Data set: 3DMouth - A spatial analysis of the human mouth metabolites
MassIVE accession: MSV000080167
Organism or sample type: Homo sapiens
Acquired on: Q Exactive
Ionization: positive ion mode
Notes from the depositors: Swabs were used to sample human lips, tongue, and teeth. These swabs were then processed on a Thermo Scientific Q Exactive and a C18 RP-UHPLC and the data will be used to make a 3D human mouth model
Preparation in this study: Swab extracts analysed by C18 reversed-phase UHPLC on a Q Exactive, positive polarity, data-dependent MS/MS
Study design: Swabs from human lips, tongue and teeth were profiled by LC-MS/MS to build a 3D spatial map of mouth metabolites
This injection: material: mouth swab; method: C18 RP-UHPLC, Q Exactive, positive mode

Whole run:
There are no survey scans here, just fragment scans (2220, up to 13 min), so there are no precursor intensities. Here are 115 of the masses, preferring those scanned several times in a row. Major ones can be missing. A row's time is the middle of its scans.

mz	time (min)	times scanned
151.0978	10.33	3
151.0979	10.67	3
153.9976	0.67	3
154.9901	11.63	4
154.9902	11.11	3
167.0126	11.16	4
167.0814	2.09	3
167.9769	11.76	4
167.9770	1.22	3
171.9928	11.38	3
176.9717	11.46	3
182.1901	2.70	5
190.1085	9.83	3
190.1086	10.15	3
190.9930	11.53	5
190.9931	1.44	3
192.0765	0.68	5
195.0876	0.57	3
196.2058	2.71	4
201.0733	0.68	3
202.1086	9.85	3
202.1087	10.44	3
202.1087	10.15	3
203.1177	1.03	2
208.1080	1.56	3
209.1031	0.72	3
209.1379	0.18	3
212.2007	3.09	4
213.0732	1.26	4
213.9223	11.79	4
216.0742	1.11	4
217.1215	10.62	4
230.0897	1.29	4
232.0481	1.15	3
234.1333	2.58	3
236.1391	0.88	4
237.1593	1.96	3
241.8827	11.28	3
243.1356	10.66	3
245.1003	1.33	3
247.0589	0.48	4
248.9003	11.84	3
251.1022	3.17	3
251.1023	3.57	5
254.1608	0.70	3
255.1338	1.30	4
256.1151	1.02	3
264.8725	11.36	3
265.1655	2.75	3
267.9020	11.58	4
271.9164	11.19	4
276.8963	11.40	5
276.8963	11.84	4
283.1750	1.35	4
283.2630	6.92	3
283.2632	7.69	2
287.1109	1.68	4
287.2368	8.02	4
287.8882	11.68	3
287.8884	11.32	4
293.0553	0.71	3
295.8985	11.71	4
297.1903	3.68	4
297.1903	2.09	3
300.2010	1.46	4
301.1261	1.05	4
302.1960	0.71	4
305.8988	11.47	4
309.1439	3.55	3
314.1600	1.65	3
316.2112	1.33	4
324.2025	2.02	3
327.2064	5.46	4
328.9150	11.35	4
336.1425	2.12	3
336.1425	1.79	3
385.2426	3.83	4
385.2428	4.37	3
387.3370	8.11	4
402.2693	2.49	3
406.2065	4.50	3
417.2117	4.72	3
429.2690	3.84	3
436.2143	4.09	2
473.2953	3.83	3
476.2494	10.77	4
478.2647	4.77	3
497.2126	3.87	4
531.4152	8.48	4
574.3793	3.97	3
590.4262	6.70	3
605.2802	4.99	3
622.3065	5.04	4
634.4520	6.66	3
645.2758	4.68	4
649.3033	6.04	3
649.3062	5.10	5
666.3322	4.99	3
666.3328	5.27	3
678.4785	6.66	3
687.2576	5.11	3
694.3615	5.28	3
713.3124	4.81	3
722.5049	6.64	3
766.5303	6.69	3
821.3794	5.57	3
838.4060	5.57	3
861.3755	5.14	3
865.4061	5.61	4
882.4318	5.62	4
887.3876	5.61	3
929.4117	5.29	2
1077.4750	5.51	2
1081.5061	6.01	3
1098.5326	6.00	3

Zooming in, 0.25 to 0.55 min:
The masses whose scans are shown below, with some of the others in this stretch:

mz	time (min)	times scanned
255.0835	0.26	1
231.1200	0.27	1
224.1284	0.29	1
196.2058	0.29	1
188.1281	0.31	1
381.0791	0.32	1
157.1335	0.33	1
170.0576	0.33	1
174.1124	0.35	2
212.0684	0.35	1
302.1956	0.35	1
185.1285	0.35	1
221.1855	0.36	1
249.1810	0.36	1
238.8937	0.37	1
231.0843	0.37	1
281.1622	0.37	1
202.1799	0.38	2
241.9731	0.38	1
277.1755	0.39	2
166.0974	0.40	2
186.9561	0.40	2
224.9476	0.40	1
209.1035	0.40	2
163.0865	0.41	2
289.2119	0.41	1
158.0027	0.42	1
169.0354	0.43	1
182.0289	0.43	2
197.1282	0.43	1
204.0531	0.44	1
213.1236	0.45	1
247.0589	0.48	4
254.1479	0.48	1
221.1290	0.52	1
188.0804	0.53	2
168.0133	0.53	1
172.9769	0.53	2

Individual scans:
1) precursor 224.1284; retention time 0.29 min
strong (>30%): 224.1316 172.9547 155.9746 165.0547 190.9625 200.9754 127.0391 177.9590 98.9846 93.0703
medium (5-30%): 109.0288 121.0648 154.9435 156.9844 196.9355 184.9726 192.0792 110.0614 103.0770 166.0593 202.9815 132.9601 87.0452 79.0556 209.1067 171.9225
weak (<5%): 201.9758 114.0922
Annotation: Losses from the precursor: C3H9N to 165.0547. Low-mass fragments fit 110.0614 C6H8NO+, 93.0703 C7H9+, 87.0452 C4H7O2+, 79.0556 C6H7+. No confident formula. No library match.

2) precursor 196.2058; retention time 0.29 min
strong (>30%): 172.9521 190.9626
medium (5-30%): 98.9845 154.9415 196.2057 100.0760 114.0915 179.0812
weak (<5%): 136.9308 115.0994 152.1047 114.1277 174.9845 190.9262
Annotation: Ion formula probably C13H26N+. Some main peaks are unassigned, so the spectrum may be mixed.

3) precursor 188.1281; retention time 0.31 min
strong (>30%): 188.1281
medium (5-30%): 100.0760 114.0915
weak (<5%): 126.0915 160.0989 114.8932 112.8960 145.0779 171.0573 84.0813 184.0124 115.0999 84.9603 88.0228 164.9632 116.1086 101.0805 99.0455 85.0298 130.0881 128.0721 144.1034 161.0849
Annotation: Ion formula probably C9H18NO3+.
Annotated peaks:
188.1281 C9H18NO3+ precursor
126.0915 C7H12NO+ (loss of C2H6O2)
116.1086 C6H14NO+ (loss of C3H4O2)
114.0915 C6H12NO+ (loss of C3H6O2)
100.0760 C5H10NO+ (loss of C4H8O2)
99.0455 C5H7O2+ (loss of C4H11NO)
85.0298 C4H5O2+
84.0813 C5H10N+

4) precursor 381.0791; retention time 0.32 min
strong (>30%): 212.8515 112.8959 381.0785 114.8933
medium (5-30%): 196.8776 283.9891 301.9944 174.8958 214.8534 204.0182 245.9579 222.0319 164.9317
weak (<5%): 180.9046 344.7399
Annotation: Likely inorganic or metal-containing ion.

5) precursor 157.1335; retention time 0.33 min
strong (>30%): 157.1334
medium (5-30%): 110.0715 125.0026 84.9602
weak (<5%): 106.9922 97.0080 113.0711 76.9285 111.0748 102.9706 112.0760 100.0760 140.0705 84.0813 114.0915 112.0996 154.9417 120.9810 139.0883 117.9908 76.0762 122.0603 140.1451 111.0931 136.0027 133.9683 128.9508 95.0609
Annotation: Likely formula C8H16N2O ([M+H]+, ion C8H17N2O+).

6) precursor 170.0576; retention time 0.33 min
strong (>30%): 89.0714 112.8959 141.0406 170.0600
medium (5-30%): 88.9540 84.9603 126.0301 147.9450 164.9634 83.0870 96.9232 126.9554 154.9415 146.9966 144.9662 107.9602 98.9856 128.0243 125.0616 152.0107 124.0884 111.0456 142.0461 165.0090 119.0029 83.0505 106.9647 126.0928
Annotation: Ion formula probably C9H9NNaO+. This ion alone may not settle the call.

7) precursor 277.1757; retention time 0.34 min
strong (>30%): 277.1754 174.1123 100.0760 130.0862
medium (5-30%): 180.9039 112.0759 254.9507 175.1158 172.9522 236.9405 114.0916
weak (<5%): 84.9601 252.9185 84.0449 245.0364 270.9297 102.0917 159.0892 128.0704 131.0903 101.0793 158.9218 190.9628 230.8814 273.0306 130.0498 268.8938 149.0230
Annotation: Likely formula C12H24N2O5 ([M+H]+, ion C12H25N2O5+). Likely class: Oxazinanes.
Ranked candidates for C12H24N2O5 [M+H]+:
[O-][N+]1(CCOCC[N+]2([O-])CCOCC2)CCOCC1 (in silico) 0.15
4-[2-(2-morpholin-4-yloxyethoxy)ethoxy]morpholine, C(CON1CCOCC1)OCCON1CCOCC1 0.04
none of these 0.81
Annotated peaks:
277.1754 C12H25N2O5+ precursor
174.1123 C8H16NO3+
130.0862 C6H12NO2+
128.0704 C6H10NO2+
114.0916 C6H12NO+
112.0759 C6H10NO+
102.0917 C5H12NO+
100.0760 C5H10NO+
84.0449 C4H6NO+

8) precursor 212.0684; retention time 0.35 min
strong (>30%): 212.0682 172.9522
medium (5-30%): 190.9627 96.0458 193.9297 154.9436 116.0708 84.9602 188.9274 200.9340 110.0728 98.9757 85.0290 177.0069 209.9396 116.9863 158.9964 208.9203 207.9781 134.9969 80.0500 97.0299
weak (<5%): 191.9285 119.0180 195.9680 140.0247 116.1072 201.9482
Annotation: Ion formula probably C8H15KNO3+. This ion alone may not settle the call.

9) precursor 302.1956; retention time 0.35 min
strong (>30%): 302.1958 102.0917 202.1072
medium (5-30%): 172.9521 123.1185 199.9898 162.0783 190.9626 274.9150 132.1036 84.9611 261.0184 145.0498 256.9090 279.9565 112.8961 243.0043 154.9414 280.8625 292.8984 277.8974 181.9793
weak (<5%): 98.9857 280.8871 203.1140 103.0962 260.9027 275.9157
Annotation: Likely formula C15H27NO5 ([M+H]+, ion C15H28NO5+).

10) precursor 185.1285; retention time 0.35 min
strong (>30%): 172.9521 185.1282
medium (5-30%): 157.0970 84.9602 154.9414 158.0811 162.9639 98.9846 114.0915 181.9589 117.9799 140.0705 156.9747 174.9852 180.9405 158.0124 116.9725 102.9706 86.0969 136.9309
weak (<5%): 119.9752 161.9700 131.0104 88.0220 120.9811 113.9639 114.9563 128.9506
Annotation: Ion formula probably C9H17N2O2+. Some main peaks are unassigned, so the spectrum may be mixed.

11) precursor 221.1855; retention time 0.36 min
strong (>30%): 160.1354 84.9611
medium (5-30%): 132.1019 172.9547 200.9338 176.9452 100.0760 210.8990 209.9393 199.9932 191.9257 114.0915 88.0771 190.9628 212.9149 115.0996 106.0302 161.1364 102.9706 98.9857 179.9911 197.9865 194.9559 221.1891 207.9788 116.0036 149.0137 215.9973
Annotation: Ion formula probably C10H25N2O3+. A better scan would help confirm this. Some main peaks are unassigned, so the spectrum may be mixed.

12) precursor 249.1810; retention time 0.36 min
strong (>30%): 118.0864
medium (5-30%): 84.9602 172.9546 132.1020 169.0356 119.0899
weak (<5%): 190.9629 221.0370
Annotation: Ion formula probably C11H25N2O4+. A better scan would help confirm this.
Annotated peaks:
132.1020 C6H14NO2+
118.0864 C5H12NO2+

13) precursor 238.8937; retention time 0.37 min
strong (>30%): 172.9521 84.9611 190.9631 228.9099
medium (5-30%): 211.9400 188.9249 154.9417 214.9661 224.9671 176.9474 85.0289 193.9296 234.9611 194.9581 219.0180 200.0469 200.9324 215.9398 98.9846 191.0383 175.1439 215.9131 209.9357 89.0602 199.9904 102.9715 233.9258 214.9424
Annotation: Likely inorganic or metal-containing ion.

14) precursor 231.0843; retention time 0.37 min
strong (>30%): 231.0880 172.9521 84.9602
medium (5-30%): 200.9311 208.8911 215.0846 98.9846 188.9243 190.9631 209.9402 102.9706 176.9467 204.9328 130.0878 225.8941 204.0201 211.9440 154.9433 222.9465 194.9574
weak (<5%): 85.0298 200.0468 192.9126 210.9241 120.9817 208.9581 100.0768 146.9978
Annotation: No confident formula. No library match.

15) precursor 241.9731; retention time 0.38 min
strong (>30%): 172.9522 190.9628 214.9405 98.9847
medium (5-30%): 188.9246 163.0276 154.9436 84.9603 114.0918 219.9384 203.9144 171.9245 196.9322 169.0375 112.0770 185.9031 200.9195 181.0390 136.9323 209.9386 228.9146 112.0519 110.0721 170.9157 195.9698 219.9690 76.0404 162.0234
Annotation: Likely inorganic or metal-containing ion.

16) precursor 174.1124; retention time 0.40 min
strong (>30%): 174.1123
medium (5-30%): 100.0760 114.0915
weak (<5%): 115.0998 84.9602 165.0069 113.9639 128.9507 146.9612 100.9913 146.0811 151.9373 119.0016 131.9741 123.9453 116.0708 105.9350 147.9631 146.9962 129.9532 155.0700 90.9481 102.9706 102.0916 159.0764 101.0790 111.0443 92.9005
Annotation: Likely formula C8H15NO3 ([M+H]+, ion C8H16NO3+).
Annotated peaks:
174.1123 C8H16NO3+ precursor
146.0811 C6H12NO3+ (loss of C2H4)
116.0708 C5H10NO2+ (loss of C3H6O)
114.0915 C6H12NO+ (loss of C2H4O2)
111.0443 C6H7O2+
102.0916 C5H12NO+ (loss of C3H4O2)
100.0760 C5H10NO+ (loss of C3H6O2)

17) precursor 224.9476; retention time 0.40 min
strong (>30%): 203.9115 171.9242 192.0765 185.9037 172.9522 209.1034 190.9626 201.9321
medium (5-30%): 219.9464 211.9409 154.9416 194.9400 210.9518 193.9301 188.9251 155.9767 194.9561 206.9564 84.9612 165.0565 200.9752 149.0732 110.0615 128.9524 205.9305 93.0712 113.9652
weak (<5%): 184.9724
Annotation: Likely inorganic or metal-containing ion.

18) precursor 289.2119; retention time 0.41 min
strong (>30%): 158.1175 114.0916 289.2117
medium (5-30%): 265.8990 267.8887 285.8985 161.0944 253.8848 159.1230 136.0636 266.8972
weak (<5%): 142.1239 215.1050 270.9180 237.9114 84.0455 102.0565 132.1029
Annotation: Likely formula C14H28N2O4 ([M+H]+, ion C14H29N2O4+).
Annotated peaks:
289.2117 C14H29N2O4+ precursor
158.1175 C8H16NO2+
142.1239 C8H16NO+
136.0636 C7H8N2O+•
114.0916 C6H12NO+

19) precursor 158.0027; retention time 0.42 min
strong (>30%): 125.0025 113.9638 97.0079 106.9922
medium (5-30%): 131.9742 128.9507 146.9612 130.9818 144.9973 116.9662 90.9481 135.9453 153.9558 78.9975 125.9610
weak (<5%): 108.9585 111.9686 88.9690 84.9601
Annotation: Likely inorganic or metal-containing ion.

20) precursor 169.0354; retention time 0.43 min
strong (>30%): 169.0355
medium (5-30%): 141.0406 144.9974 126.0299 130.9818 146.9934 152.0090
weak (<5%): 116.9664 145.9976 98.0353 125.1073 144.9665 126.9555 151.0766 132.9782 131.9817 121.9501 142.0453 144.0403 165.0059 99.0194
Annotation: [M+H]+ of C5H4N4O3; a weak lead is Uric acid, O=c1[nH]c(=O)c2[nH]c(O)nc2[nH]1 or something close to it.
Ranked candidates for C5H4N4O3 [M+H]+:
Uric acid, O=c1[nH]c(=O)c2[nH]c(O)nc2[nH]1 0.48
2,4-dihydro-1H-pyrazolo[4,3-d]pyrimidine-3,5,7-trione, O=c1[nH]c(=O)c2[nH][nH]c(=O)c2[nH]1 0.03
none of these 0.49
Annotated peaks:
169.0355 C5H5N4O3+ precursor
141.0406 C4H5N4O2+ (loss of CO)
126.0299 C4H4N3O2+ (loss of HNCO)
98.0353 C3H4N3O+ (loss of C2HNO2)

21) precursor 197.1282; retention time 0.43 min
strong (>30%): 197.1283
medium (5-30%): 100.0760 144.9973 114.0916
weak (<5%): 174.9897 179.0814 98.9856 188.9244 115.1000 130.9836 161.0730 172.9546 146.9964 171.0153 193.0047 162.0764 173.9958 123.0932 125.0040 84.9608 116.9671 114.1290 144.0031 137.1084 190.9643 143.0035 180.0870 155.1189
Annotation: Ion formula probably C10H17N2O2+.

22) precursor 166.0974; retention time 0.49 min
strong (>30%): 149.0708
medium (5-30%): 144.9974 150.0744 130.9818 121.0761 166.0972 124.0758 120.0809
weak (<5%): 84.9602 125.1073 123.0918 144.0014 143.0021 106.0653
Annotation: Likely formula C8H11N3O ([M+H]+, ion C8H12N3O+).
Ranked candidates for C8H11N3O [M+H]+:
(3-amino-4-methylphenyl)urea, Cc1ccc(NC(N)=O)cc1N 0.25
(5-amino-2-methylphenyl)urea, Cc1ccc(N)cc1NC(N)=O 0.11
(3-amino-2-methylphenyl)urea, Cc1c(N)cccc1NC(N)=O 0.03
none of these 0.61
Annotated peaks:
166.0972 C8H12N3O+ precursor
149.0708 C8H9N2O+ (loss of NH3)
124.0758 C7H10NO+ (loss of CH2N2)
123.0918 C7H11N2+ (loss of HNCO)
121.0761 C7H9N2+ (loss of CH3NO)

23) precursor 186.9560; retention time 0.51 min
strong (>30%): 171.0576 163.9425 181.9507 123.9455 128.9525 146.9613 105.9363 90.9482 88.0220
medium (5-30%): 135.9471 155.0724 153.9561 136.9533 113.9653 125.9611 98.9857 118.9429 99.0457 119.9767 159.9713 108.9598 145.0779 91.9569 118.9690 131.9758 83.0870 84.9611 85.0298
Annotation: Likely inorganic or metal-containing ion.

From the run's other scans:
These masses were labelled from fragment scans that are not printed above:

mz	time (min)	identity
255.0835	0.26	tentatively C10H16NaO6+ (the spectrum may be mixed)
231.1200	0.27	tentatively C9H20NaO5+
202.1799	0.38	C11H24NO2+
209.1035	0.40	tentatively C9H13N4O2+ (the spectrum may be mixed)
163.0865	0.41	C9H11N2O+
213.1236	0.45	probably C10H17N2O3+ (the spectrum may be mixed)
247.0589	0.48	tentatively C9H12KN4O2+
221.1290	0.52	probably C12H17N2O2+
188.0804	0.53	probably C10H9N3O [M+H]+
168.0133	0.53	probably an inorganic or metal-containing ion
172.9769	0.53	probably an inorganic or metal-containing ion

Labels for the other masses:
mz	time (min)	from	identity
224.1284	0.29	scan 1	unlabelled
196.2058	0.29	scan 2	tentatively C13H26N+ (the spectrum may be mixed)
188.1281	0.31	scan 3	tentatively C9H18NO3+
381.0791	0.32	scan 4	probably an inorganic or metal-containing ion
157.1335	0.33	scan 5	probably C8H16N2O [M+H]+
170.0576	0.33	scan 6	tentatively C9H9NNaO+
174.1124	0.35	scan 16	probably C8H15NO3 [M+H]+
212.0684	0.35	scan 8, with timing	probably [M+K]+ of the molecule that gives 174.1124 (C8H15NO3)
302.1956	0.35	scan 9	probably C15H27NO5 [M+H]+
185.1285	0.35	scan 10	tentatively C9H17N2O2+ (the spectrum may be mixed)
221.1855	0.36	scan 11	tentatively C10H25N2O3+ (the spectrum may be mixed)
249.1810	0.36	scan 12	tentatively C11H25N2O4+
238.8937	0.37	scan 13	probably an inorganic or metal-containing ion
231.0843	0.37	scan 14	unlabelled
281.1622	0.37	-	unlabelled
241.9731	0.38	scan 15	probably an inorganic or metal-containing ion
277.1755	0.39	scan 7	probably C12H24N2O5 [M+H]+
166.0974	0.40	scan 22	probably C8H11N3O [M+H]+
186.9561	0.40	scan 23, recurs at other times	probably an inorganic or metal-containing ion (perhaps background, or a peak's tail)
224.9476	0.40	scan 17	probably an inorganic or metal-containing ion
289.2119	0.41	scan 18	probably C14H28N2O4 [M+H]+
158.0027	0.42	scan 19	probably an inorganic or metal-containing ion
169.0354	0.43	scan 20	tentatively Uric acid or an isomer, C5H4N4O3 [M+H]+
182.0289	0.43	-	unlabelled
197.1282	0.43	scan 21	tentatively C10H17N2O2+
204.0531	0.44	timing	probably [M+K]+ of the molecule that gives 166.0974 (C8H11N3O)
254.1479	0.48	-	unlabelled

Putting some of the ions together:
- At 0.35 min, 2 masses probably come from one molecule, C8H15NO3: 174.1124 [M+H]+ and 212.0684 [M+K]+.
- At 0.40 min, 2 masses probably come from one molecule, C8H11N3O: 166.0974 [M+H]+ and 204.0531 [M+K]+.